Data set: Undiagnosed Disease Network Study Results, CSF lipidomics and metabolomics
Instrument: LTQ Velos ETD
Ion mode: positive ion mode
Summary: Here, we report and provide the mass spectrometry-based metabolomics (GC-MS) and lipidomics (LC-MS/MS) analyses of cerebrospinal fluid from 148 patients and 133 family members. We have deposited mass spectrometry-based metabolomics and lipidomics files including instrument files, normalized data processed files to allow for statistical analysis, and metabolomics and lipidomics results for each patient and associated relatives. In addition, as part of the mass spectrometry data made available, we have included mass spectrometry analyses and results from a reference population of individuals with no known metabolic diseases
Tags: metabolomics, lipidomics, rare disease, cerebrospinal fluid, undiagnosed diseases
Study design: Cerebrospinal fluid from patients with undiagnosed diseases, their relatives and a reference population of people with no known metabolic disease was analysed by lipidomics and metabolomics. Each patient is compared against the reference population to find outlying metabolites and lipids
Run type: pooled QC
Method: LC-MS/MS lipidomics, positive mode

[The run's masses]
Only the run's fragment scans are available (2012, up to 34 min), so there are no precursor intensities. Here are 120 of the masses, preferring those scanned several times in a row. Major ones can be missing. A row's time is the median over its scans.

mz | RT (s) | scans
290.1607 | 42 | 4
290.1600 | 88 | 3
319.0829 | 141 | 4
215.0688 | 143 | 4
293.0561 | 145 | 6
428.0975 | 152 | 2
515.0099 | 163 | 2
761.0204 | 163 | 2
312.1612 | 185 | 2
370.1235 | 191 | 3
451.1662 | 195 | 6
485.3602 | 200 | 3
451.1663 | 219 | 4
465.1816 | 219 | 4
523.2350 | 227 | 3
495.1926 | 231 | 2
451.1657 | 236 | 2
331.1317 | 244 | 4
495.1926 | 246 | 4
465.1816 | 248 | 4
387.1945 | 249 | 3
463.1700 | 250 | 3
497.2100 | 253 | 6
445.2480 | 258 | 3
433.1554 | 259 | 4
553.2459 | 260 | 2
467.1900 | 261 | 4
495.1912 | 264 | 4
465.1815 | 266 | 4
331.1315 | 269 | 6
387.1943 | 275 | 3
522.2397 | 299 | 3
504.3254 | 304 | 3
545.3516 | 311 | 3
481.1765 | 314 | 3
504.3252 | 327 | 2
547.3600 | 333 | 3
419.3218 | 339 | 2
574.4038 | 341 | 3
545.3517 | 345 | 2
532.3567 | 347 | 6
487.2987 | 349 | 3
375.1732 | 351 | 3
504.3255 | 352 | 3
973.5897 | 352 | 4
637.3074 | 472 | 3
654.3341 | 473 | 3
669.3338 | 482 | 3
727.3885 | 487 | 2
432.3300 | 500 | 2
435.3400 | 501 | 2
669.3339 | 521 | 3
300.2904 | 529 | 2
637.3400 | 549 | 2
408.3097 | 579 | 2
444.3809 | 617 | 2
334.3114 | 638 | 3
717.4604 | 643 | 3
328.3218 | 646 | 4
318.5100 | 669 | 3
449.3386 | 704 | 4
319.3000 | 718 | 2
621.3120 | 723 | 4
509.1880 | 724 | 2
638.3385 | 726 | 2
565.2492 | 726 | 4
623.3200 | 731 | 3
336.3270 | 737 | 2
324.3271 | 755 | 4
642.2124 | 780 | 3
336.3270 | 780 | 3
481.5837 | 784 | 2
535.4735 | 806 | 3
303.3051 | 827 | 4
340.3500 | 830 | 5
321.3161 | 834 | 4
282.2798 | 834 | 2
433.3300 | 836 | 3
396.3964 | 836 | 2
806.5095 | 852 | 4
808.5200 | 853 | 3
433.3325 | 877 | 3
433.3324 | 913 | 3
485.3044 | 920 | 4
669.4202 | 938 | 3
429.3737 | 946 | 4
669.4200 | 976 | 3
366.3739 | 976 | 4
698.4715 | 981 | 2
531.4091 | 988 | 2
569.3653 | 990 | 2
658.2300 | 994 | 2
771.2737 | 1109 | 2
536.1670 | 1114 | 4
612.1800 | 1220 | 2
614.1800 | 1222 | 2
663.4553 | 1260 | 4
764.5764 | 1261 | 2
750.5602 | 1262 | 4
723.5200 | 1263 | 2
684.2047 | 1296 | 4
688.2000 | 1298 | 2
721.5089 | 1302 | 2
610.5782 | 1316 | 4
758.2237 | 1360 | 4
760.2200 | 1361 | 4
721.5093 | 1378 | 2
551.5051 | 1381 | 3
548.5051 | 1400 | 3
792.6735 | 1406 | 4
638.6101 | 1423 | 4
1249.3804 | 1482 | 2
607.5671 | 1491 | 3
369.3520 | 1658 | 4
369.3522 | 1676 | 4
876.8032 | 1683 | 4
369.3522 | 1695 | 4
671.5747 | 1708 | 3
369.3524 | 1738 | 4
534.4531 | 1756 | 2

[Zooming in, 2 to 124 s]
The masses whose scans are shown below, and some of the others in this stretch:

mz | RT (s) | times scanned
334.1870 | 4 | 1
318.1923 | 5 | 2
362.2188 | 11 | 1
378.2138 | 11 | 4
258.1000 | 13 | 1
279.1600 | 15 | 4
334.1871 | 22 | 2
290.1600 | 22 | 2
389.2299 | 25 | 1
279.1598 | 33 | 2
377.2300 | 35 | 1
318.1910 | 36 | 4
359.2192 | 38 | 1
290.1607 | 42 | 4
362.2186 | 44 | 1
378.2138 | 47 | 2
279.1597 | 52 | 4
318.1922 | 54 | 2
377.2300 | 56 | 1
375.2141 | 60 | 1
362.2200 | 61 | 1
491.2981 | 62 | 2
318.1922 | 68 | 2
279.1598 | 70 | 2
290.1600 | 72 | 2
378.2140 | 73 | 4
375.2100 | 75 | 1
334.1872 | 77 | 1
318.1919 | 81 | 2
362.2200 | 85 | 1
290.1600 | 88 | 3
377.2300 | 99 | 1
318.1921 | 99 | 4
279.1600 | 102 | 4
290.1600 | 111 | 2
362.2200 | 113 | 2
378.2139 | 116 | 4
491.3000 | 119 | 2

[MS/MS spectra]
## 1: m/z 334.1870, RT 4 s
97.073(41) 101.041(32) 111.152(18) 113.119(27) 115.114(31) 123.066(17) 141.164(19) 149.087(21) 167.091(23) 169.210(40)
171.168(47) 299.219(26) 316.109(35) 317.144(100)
Formula: undetermined. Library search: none.

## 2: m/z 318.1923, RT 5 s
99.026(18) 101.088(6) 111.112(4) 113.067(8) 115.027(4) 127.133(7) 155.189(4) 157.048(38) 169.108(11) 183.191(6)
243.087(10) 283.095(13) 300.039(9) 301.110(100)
Ion formula C15H28NO6+; adduct and structure open. This scan alone may not settle the call. Much of the strong signal is not assigned to this ion.

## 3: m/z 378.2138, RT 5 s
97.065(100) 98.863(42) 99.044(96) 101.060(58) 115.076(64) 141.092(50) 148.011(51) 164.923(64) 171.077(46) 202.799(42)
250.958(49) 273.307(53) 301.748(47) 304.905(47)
Best ion formula, uncertain: C17H32NO8+. This spectrum alone may not be enough to confirm it.

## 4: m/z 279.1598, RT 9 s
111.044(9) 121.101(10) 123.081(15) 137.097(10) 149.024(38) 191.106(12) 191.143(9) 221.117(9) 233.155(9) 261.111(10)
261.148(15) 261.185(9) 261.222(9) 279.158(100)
C16H23O4+; most likely C16H22O4 as [M+H]+. No structure assigned. (p = 0.85).
Structure candidates for C16H22O4 [M+H]+, most likely first:
Dibutyl phthalate, CCCCOC(=O)c1ccccc1C(=O)OCCCC (14%)
something else (86%)
Annotated peaks:
111.044: C6H7O2+ (loss of C10H16O2)
121.101: C9H13+ (loss of C7H10O4)
123.081: C8H11O+ (loss of C8H12O3)
137.097: C9H13O+ (loss of C7H10O3)
149.024: C8H5O3+ (loss of C8H18O)
191.143: C13H19O+ (loss of C3H4O3)
233.155: C15H21O2+ (loss of CH2O2)
279.158: C16H23O4+ precursor

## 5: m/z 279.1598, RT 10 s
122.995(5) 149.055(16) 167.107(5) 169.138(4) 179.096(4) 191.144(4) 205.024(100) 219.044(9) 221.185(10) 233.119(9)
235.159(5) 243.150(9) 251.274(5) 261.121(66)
Best ion formula, uncertain: C16H23O4+. Much of the strong signal is not assigned to this ion.

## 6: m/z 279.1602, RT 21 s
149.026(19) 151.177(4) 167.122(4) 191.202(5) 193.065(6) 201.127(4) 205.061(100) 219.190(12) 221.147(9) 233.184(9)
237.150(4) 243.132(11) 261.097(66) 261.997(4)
Ion formula C16H23O4+; adduct and structure open. This scan alone may not settle the call. Much of the strong signal is not assigned to this ion.

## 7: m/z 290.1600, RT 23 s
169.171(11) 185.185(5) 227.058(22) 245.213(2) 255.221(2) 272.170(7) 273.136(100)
Ion formula C13H24NO6+; adduct and structure open. This scan alone may not settle the call.

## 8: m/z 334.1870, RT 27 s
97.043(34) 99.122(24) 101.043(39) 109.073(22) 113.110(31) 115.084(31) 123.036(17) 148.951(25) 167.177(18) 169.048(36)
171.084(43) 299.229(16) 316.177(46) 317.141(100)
Mass differences fit H2O to 316.177. Formula: undetermined. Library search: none.

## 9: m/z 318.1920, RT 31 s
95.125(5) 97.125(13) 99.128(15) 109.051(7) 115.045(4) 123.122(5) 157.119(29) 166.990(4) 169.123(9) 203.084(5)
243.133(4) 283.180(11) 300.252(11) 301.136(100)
Ion formula C15H28NO6+; adduct and structure open. This scan alone may not settle the call. Much of the strong signal is not assigned to this ion.

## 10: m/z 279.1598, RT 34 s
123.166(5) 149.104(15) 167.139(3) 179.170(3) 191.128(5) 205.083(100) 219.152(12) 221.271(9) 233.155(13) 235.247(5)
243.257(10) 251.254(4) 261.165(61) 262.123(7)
Best ion formula, uncertain: C16H23O4+. Much of the strong signal is not assigned to this ion.

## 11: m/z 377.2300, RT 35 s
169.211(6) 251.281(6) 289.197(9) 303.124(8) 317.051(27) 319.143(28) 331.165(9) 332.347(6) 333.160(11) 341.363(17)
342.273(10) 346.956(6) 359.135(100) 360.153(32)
Best ion formula, uncertain: C20H34NaO5+. This scan alone may not settle the call. Much of the strong signal is not assigned to this ion.

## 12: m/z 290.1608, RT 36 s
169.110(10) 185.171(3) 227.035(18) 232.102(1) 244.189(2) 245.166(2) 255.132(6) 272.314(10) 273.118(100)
Ion formula C13H24NO6+; adduct and structure open. This scan alone may not settle the call.

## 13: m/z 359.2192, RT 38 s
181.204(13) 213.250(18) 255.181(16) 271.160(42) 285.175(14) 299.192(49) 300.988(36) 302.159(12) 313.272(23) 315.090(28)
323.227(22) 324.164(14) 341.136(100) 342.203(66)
Best ion formula, uncertain: C17H31N2O6+. Another ion of the same compound would help confirm this. Much of the strong signal is not assigned to this ion.

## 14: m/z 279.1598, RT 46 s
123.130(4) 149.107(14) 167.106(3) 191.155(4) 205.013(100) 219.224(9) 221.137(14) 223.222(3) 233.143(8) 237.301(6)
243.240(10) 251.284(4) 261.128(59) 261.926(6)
Ion formula C16H23O4+; adduct and structure open. This scan alone may not settle the call. Much of the strong signal is not assigned to this ion.

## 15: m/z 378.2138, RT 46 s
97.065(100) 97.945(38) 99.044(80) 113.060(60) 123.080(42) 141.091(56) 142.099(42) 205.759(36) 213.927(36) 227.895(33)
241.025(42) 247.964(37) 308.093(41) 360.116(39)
Best ion formula, uncertain: C17H32NO8+. This scan alone may not settle the call. (p = 0.70).
Annotated peaks:
97.065: C6H9O+
99.044: C5H7O2+
113.060: C6H9O2+
123.080: C8H11O+
141.091: C8H13O2+

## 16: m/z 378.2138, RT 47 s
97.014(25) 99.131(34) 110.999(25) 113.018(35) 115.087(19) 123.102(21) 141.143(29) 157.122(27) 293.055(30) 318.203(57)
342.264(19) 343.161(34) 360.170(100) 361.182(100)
Best ion formula, uncertain: C17H32NO8+. This scan alone may not settle the call.

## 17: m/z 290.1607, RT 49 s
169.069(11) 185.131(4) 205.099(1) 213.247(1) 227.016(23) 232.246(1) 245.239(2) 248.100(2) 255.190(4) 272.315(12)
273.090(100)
Ion formula C13H24NO6+; adduct and structure open. This scan alone may not settle the call. Much of the strong signal is not assigned to this ion.

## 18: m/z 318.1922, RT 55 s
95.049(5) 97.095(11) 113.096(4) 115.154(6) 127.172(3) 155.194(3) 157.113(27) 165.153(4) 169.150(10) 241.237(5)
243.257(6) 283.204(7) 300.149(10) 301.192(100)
Ion formula C15H28NO6+; adduct and structure open. This scan alone may not settle the call. Much of the strong signal is not assigned to this ion.

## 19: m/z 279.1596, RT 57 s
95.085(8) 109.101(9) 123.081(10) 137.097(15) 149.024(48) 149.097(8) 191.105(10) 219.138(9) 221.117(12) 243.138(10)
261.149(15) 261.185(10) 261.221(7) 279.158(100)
C16H23O4+; most likely C16H22O4 as [M+H]+. No structure assigned. (p = 0.84).
Annotated peaks:
95.085: C7H11+ (loss of C9H12O4)
109.101: C8H13+ (loss of C8H10O4)
123.081: C8H11O+ (loss of C8H12O3)
137.097: C9H13O+ (loss of C7H10O3)
149.024: C8H5O3+ (loss of C8H18O)
149.097: C10H13O+ (loss of C6H10O3)
219.138: C14H19O2+ (loss of C2H4O2)
221.117: C13H17O3+ (loss of C3H6O)
243.138: C16H19O2+ (loss of 2 H2O)
261.149: C16H21O3+ (loss of H2O)
279.158: C16H23O4+ precursor

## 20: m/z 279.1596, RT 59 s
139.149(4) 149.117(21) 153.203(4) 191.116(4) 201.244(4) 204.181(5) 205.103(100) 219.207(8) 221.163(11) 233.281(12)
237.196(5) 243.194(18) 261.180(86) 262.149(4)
Best ion formula, uncertain: C16H23O4+. Much of the strong signal is not assigned to this ion.

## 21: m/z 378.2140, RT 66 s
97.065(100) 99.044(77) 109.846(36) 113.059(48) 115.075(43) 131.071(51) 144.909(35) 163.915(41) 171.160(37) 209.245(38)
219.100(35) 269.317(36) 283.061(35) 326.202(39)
Best ion formula, uncertain: C17H32NO8+. This spectrum alone may not be enough to confirm it.

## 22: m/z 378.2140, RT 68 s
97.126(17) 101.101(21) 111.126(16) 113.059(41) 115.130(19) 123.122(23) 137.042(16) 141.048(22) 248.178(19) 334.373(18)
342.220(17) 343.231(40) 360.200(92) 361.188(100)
Best ion formula, uncertain: C18H28N5O4+.

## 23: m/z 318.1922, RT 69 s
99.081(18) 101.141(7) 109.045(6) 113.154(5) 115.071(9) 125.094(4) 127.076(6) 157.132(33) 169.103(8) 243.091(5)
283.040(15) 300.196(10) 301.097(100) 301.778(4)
Ion formula C15H28NO6+; adduct and structure open. This scan alone may not settle the call. Much of the strong signal is not assigned to this ion.

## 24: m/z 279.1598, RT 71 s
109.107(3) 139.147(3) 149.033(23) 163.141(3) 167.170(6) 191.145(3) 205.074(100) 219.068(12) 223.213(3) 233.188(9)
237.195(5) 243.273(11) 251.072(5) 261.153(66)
Best ion formula, uncertain: C16H23O4+. Much of the strong signal is not assigned to this ion.

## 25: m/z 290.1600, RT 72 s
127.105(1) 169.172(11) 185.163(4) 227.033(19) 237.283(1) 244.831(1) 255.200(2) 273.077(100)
Ion formula C13H24NO6+; adduct and structure open. This scan alone may not settle the call. Much of the strong signal is not assigned to this ion.

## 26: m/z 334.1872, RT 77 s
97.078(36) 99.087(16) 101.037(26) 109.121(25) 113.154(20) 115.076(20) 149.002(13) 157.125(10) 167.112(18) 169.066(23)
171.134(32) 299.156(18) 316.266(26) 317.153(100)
Low-mass fragments fit 115.076 C6H11O2+. Formula: undetermined. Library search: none.

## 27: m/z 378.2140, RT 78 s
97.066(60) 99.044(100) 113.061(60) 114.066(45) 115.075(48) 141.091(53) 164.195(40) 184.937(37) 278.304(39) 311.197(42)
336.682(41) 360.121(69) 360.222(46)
Best ion formula, uncertain: C17H32NO8+. This scan alone may not settle the call.

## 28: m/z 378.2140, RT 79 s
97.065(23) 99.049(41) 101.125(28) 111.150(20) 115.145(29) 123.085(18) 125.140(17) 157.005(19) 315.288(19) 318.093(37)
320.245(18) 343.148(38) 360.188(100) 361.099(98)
Best ion formula, uncertain: C17H32NO8+. This scan alone may not settle the call. Much of the strong signal is not assigned to this ion.

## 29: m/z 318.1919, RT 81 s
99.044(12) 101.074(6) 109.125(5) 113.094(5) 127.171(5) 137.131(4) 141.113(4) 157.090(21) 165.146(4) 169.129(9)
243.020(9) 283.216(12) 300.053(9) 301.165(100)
Best ion formula, uncertain: C15H28NO6+. (p = 0.83).
Annotated peaks:
99.044: C5H7O2+
301.165: C15H25O6+ (loss of NH3)

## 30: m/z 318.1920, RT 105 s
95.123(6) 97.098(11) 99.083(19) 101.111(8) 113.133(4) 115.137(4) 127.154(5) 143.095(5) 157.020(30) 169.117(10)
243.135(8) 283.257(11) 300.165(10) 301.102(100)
Ion formula C15H28NO6+; adduct and structure open. This scan alone may not settle the call. Much of the strong signal is not assigned to this ion.

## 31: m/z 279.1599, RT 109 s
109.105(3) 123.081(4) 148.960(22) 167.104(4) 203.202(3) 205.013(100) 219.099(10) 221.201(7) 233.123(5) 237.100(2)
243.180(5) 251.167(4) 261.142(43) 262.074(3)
Ion formula C16H23O4+; adduct and structure open. This scan alone may not settle the call. Much of the strong signal is not assigned to this ion.

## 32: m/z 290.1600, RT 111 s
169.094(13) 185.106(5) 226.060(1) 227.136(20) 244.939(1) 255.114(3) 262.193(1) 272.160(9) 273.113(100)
Ion formula C13H24NO6+; adduct and structure open. This scan alone may not settle the call. Much of the strong signal is not assigned to this ion.

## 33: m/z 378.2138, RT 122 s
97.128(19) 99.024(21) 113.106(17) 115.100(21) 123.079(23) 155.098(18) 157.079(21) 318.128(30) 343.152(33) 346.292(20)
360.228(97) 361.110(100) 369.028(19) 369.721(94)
Best ion formula, uncertain: C17H32NO8+. This scan alone may not settle the call. Much of the strong signal is not assigned to this ion.

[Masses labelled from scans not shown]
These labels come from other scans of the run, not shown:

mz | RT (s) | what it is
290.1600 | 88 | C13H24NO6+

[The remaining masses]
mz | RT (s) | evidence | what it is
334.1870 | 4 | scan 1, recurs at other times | unknown (perhaps background, or a peak's tail)
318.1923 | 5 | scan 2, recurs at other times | probably C15H28NO6+ (the spectrum may be mixed) (perhaps background, or a peak's tail)
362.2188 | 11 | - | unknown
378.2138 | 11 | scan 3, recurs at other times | tentatively C17H32NO8+ (perhaps background, or a peak's tail)
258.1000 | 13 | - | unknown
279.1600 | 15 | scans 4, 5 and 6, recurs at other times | probably C16H22O4 [M+H]+ (perhaps background, or a peak's tail)
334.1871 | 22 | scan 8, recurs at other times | unknown (perhaps background, or a peak's tail)
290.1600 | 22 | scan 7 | probably C13H24NO6+
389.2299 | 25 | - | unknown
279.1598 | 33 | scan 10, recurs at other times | tentatively C16H23O4+ (the spectrum may be mixed) (perhaps background, or a peak's tail)
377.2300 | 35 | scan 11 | tentatively C20H34NaO5+ (the spectrum may be mixed)
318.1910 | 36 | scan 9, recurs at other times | probably C15H28NO6+ (the spectrum may be mixed) (perhaps background, or a peak's tail)
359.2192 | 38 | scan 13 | tentatively C17H31N2O6+ (the spectrum may be mixed)
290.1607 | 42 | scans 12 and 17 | probably C13H24NO6+
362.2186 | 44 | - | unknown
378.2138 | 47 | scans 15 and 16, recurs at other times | tentatively C17H32NO8+ (perhaps background, or a peak's tail)
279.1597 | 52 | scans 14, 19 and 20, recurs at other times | probably C16H22O4 [M+H]+ (perhaps background, or a peak's tail)
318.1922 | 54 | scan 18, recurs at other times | probably C15H28NO6+ (the spectrum may be mixed) (perhaps background, or a peak's tail)
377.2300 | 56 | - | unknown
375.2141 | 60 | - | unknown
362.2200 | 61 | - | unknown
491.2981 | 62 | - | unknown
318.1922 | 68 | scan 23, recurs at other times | probably C15H28NO6+ (the spectrum may be mixed) (perhaps background, or a peak's tail)
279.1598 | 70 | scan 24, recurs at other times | tentatively C16H23O4+ (the spectrum may be mixed) (perhaps background, or a peak's tail)
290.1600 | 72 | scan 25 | probably C13H24NO6+ (the spectrum may be mixed)
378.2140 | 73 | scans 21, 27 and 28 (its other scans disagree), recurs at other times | tentatively C17H32NO8+ (perhaps background, or a peak's tail)
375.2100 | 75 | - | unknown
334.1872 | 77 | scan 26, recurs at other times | unknown (perhaps background, or a peak's tail)
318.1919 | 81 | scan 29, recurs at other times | tentatively C15H28NO6+ (perhaps background, or a peak's tail)
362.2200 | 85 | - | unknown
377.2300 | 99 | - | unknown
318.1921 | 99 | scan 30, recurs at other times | probably C15H28NO6+ (the spectrum may be mixed) (perhaps background, or a peak's tail)
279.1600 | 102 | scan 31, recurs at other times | probably C16H23O4+ (the spectrum may be mixed) (perhaps background, or a peak's tail)
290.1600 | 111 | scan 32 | probably C13H24NO6+ (the spectrum may be mixed)
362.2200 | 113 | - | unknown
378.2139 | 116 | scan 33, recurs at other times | tentatively C17H32NO8+ (the spectrum may be mixed) (perhaps background, or a peak's tail)
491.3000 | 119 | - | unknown